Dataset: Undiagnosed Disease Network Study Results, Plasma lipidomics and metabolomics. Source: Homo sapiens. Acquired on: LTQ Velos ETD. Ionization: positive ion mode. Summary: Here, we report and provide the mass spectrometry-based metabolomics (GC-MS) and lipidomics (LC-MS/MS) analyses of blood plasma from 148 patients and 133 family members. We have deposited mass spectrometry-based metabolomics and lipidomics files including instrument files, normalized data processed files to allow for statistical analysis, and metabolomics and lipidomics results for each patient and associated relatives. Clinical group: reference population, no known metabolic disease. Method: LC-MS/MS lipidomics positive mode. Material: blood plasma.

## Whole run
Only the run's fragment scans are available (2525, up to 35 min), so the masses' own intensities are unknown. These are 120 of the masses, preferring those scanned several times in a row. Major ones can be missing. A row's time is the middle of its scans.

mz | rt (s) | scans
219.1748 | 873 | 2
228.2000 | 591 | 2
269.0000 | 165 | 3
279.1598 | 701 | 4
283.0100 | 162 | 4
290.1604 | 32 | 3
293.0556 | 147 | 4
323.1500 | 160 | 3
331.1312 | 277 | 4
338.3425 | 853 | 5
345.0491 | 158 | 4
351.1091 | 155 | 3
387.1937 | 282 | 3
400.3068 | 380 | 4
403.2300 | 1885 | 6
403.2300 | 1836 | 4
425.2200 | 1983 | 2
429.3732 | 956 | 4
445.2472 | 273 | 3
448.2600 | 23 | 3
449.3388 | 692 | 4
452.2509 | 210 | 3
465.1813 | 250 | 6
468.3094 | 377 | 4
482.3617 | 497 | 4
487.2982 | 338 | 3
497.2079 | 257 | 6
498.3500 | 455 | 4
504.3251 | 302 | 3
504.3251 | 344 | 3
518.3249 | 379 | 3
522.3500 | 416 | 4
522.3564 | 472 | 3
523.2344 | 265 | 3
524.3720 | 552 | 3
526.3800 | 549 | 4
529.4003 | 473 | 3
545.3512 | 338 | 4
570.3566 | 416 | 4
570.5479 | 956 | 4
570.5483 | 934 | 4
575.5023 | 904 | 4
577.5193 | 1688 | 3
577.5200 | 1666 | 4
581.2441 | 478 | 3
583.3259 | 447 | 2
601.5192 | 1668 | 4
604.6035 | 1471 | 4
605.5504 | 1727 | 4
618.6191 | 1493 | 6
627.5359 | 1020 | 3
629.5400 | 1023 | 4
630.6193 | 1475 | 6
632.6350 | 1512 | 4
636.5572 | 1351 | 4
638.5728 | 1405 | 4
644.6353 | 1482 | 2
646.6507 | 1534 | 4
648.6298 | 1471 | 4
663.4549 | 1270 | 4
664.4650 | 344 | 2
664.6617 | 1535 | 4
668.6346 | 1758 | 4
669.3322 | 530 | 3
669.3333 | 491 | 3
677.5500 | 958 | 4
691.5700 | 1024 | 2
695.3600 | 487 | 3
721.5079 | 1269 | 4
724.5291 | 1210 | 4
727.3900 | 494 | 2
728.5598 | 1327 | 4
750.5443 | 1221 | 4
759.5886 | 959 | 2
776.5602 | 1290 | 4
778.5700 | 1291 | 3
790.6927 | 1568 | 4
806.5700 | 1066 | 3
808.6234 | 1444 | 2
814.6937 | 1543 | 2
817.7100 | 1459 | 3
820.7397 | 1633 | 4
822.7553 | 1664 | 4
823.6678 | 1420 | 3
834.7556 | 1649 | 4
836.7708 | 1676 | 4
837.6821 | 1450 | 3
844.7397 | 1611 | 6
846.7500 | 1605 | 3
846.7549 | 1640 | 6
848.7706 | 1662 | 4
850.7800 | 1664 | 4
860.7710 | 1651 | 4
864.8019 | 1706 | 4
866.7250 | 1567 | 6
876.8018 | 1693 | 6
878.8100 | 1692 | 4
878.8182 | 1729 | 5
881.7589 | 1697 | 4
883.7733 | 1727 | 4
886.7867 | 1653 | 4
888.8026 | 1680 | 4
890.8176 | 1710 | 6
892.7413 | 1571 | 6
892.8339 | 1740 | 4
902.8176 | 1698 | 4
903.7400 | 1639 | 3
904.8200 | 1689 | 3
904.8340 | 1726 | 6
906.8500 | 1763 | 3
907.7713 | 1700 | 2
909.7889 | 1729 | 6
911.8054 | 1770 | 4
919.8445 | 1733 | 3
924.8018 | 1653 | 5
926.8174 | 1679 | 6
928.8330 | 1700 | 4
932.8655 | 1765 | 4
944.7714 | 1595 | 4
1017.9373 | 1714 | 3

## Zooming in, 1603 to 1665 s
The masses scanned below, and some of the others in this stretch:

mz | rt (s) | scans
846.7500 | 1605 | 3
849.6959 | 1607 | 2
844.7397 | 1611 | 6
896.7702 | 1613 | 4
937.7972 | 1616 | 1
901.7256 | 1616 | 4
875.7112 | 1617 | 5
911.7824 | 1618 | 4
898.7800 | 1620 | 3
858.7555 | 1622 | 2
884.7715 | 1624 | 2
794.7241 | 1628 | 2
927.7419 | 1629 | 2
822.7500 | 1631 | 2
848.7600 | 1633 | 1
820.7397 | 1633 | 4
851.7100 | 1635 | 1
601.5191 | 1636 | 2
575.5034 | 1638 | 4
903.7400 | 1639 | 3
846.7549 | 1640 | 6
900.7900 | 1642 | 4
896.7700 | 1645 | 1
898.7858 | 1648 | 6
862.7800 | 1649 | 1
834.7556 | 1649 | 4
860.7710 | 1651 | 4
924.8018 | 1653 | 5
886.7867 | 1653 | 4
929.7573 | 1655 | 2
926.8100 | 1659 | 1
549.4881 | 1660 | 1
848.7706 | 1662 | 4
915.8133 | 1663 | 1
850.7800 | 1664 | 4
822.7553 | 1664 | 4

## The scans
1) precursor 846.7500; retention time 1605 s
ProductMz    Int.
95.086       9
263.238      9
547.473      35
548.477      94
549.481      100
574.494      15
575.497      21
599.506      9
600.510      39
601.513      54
Composition C53H98NO6+; not identified further. What was isolated is the M+2 isotope of that ion.

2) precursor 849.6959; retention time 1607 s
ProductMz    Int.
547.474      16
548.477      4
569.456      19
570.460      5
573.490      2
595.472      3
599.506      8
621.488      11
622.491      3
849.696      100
Best ion formula, uncertain: C53H94NaO6+.
Peak formulas, by exact mass: 849.696 precursor; 621.488 C39H66NaO4+; 599.506 C39H67O4+; 573.490 C37H65O4+; 547.474 C35H63O4+

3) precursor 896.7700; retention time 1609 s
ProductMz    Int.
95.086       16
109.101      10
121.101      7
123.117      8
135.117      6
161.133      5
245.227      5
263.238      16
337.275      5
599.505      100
triacylglycerol; TG 54:6; C57H98O6; [M+NH4]+.
Peak formulas, by exact mass: 599.505 C39H67O4+; 337.275 C21H37O3+; 263.238 C18H31O+; 245.227 C18H29+; 161.133 C12H17+; 135.117 C10H15+; 123.117 C9H15+; 121.101 C9H13+; 109.101 C8H13+; 95.086 C7H11+

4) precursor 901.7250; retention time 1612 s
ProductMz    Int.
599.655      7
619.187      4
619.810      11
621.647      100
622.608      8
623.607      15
Comes out with scan 3, and the two masses fit one molecule, C57H98O6, as [M+NH4]+ there and [M+Na]+ here. So this ion is probably C57H98NaO6+.

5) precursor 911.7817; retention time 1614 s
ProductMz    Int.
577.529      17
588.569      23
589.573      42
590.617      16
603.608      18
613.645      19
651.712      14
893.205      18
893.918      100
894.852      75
Composition C57H103N2O6+; not identified further. This ion alone may not settle the call.

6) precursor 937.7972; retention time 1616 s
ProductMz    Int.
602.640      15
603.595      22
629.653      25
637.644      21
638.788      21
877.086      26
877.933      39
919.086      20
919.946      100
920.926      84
Best ion formula, uncertain: C59H105N2O6+. This ion alone may not settle the call.

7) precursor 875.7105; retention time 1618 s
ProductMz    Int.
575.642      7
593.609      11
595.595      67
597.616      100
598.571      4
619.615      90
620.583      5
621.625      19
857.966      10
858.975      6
Composition C55H96NaO6+; not identified further. This scan alone may not settle the call.

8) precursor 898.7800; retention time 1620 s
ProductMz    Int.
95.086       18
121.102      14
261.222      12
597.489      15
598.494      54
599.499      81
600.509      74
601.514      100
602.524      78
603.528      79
Composition C57H102NO6+; not identified further. What was isolated is the M+2 isotope of that ion.

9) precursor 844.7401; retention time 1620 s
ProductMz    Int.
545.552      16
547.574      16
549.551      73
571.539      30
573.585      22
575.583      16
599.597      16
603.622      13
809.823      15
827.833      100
Best ion formula, uncertain: C53H98NO6+.

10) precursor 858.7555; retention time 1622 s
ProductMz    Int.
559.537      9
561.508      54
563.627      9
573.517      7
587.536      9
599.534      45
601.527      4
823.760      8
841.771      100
Best ion formula, uncertain: C54H100NO6+. Some main peaks are unassigned, so the spectrum may be mixed.

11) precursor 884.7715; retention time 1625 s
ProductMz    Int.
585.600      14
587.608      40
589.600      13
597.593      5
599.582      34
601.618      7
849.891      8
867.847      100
Best ion formula, uncertain: C56H102NO6+.

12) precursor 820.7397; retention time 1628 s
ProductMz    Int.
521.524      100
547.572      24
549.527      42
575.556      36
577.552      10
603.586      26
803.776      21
Best ion formula, uncertain: C51H98NO6+.

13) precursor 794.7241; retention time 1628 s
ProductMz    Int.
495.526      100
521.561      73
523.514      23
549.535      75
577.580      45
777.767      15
Composition C49H96NO6+; not identified further. This scan alone may not settle the call.

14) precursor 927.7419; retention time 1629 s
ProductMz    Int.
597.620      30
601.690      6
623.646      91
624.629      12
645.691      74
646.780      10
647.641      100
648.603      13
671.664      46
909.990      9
Composition C59H100NaO6+; not identified further. This scan alone may not settle the call. Estimated probability 0.95.
Peak formulas, by exact mass: 645.691 C45H89O+; 597.620 C39H81O3+

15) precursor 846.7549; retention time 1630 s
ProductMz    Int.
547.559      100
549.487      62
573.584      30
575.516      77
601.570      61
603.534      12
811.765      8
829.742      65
Best ion formula, uncertain: C53H100NO6+. Some main peaks are unassigned, so the spectrum may be mixed.

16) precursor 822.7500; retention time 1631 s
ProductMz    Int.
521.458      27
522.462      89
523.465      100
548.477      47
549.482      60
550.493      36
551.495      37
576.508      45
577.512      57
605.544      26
Best ion formula, uncertain: C51H98NO6+. What was isolated is the M+2 isotope of that ion.

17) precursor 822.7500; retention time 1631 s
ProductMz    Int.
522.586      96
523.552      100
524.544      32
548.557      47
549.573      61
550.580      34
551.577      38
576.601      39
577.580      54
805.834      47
Best ion formula, uncertain: C51H98NO6+. What was isolated is the M+2 isotope of that ion.

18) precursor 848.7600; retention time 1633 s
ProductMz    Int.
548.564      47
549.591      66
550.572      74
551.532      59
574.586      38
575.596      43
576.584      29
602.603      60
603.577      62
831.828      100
Best ion formula, uncertain: C53H100NO6+. What was isolated is the M+2 isotope of that ion.

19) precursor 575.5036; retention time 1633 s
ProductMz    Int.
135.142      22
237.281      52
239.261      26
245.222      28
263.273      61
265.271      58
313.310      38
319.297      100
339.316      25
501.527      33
Best ion formula, uncertain: C37H67O4+.

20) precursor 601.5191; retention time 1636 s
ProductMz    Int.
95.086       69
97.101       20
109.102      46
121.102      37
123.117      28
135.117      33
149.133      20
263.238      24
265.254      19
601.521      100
Best ion formula, uncertain: C39H69O4+. Estimated probability 0.85.
Peak formulas, by exact mass: 601.521 precursor; 265.254 C18H33O+; 263.238 C18H31O+; 149.133 C11H17+; 135.117 C10H15+; 123.117 C9H15+; 121.102 C9H13+; 109.102 C8H13+; 97.101 C7H13+; 95.086 C7H11+

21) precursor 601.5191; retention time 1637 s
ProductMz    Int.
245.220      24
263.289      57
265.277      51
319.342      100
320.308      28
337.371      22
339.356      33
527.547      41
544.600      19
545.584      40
Best ion formula, uncertain: C39H69O4+. This scan alone may not settle the call.

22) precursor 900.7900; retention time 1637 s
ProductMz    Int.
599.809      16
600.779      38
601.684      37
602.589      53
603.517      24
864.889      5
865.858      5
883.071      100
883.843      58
Best ion formula, uncertain: C57H104NO6+. What was isolated is the M+2 isotope of that ion.

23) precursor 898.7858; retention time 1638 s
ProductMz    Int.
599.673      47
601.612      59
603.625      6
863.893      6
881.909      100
Composition C57H104NO6+; not identified further. This scan alone may not settle the call.

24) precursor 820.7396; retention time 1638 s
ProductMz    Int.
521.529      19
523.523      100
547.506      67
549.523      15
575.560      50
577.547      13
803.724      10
Composition C51H98NO6+; not identified further. This scan alone may not settle the call.

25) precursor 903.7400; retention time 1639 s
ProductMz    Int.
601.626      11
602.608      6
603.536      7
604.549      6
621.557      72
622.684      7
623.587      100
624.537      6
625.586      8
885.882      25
Best ion formula, uncertain: C57H100NaO6+. This scan alone may not settle the call.

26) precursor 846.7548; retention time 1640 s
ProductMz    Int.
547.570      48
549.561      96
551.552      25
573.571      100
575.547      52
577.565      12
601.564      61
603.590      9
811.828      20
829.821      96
Composition C53H100NO6+; not identified further. This scan alone may not settle the call.

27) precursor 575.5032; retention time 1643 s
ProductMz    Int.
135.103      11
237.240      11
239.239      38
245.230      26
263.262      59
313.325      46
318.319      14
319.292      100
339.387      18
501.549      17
Composition C37H67O4+; not identified further. This scan alone may not settle the call.

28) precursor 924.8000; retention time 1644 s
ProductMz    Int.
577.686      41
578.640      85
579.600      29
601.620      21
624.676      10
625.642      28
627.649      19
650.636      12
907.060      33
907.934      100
Composition C59H106NO6+; not identified further. This scan alone may not settle the call.

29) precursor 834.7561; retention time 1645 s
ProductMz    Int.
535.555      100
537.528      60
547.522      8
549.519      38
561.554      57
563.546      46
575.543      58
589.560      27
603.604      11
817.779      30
Best ion formula, uncertain: C52H100NO6+.

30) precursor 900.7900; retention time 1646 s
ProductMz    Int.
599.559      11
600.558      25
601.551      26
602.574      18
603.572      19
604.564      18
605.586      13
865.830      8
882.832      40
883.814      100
Best ion formula, uncertain: C57H104NO6+. What was isolated is the M+2 isotope of that ion.

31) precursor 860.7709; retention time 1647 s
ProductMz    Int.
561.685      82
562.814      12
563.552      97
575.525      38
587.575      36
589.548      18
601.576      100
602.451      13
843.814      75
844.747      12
Best ion formula, uncertain: C54H102NO6+.

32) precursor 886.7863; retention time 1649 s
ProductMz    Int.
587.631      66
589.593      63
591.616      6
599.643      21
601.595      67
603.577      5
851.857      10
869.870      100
Best ion formula, uncertain: C56H104NO6+.

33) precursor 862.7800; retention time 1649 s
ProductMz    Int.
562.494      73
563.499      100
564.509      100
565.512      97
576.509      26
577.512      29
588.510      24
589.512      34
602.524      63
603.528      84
Composition C54H102NO6+; not identified further. What was isolated is the M+2 isotope of that ion.

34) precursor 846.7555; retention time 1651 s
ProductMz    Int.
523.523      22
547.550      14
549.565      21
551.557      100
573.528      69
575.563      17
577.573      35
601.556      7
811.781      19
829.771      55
Best ion formula, uncertain: C53H100NO6+.

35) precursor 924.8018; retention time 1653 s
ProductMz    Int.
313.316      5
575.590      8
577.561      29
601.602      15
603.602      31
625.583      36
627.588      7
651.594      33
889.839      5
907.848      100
Best ion formula, uncertain: C59H106NO6+.

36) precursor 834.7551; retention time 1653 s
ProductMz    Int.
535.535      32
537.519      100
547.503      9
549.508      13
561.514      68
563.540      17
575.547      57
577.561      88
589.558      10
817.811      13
Composition C52H100NO6+; not identified further. This scan alone may not settle the call.

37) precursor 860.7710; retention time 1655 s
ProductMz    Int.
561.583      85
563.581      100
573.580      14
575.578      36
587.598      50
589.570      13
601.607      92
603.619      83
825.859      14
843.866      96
Best ion formula, uncertain: C54H102NO6+.

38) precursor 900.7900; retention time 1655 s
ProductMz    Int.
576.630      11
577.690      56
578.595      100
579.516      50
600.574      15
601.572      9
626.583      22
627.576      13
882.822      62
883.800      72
Best ion formula, uncertain: C57H104NO6+. What was isolated is the M+2 isotope of that ion.

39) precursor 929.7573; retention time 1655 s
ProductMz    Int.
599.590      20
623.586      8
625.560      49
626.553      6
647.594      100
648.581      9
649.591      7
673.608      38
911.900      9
Composition C59H102NaO6+; not identified further. This scan alone may not settle the call.

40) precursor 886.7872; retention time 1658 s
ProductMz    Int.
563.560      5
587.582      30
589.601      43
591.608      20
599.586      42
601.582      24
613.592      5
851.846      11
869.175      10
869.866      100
Composition C56H104NO6+; not identified further. This scan alone may not settle the call.

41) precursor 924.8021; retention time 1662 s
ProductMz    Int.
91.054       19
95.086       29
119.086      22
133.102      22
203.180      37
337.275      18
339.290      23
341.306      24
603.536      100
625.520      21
Lipid: TG 56:6 (C59H102O6, [M+NH4]+).
Peak formulas, by exact mass: 625.520 C41H69O4+; 603.536 C39H71O4+; 341.306 C21H41O3+; 339.290 C21H39O3+; 337.275 C21H37O3+; 203.180 C15H23+; 133.102 C10H13+; 119.086 C9H11+; 95.086 C7H11+; 91.054 C7H7+

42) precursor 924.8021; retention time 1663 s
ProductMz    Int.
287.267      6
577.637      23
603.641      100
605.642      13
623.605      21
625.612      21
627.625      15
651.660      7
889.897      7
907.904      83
Best ion formula, uncertain: C59H106NO6+. This scan alone may not settle the call.

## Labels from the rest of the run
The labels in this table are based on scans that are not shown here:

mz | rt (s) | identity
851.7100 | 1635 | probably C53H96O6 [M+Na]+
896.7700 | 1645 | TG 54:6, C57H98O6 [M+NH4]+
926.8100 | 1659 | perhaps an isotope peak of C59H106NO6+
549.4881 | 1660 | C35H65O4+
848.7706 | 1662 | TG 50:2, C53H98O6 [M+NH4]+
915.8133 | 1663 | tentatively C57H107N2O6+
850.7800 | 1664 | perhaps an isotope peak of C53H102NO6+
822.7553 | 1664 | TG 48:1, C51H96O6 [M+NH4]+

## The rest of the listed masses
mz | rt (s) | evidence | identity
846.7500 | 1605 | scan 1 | perhaps an isotope peak of C53H98NO6+
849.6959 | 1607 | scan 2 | tentatively C53H94NaO6+
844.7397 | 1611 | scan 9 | tentatively C53H98NO6+
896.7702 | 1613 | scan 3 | TG 54:6, C57H98O6 [M+NH4]+
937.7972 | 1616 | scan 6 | tentatively C59H105N2O6+
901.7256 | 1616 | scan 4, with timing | probably [M+Na]+ of the molecule that gives 896.7702 (TG 54:6)
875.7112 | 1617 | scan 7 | probably C55H96NaO6+
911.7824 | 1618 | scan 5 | probably C57H103N2O6+
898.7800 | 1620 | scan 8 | perhaps an isotope peak of C57H102NO6+
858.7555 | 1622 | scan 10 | tentatively C54H100NO6+ (the spectrum may be mixed)
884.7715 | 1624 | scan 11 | tentatively C56H102NO6+
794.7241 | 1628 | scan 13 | probably C49H96NO6+
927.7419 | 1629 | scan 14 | probably C59H100NaO6+
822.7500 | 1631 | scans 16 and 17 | perhaps an isotope peak of C51H98NO6+
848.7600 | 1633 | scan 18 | perhaps an isotope peak of C53H100NO6+
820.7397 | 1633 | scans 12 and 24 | tentatively C51H98NO6+
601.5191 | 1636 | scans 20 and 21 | tentatively C39H69O4+
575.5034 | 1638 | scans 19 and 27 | tentatively C37H67O4+
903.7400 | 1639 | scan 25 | tentatively C57H100NaO6+
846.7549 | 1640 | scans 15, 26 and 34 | tentatively C53H100NO6+ (the spectrum may be mixed)
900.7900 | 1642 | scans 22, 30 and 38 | perhaps an isotope peak of C57H104NO6+
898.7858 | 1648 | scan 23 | probably C57H104NO6+
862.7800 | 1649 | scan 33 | perhaps an isotope peak of C54H102NO6+
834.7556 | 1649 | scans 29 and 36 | tentatively C52H100NO6+
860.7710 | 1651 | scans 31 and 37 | tentatively C54H102NO6+
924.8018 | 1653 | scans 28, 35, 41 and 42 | TG 56:6, C59H102O6 [M+NH4]+
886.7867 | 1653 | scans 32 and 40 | tentatively C56H104NO6+
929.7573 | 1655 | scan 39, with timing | probably [M+Na]+ of the molecule that gives 924.8018 (TG 56:6)

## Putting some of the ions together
- At 1613 s, 2 masses probably come from one molecule, TG 54:6 (C57H98O6): 896.7702 [M+NH4]+ and 901.7256 [M+Na]+.
- At 1653 s, 2 masses probably come from one molecule, TG 56:6 (C59H102O6): 924.8018 [M+NH4]+ and 929.7573 [M+Na]+.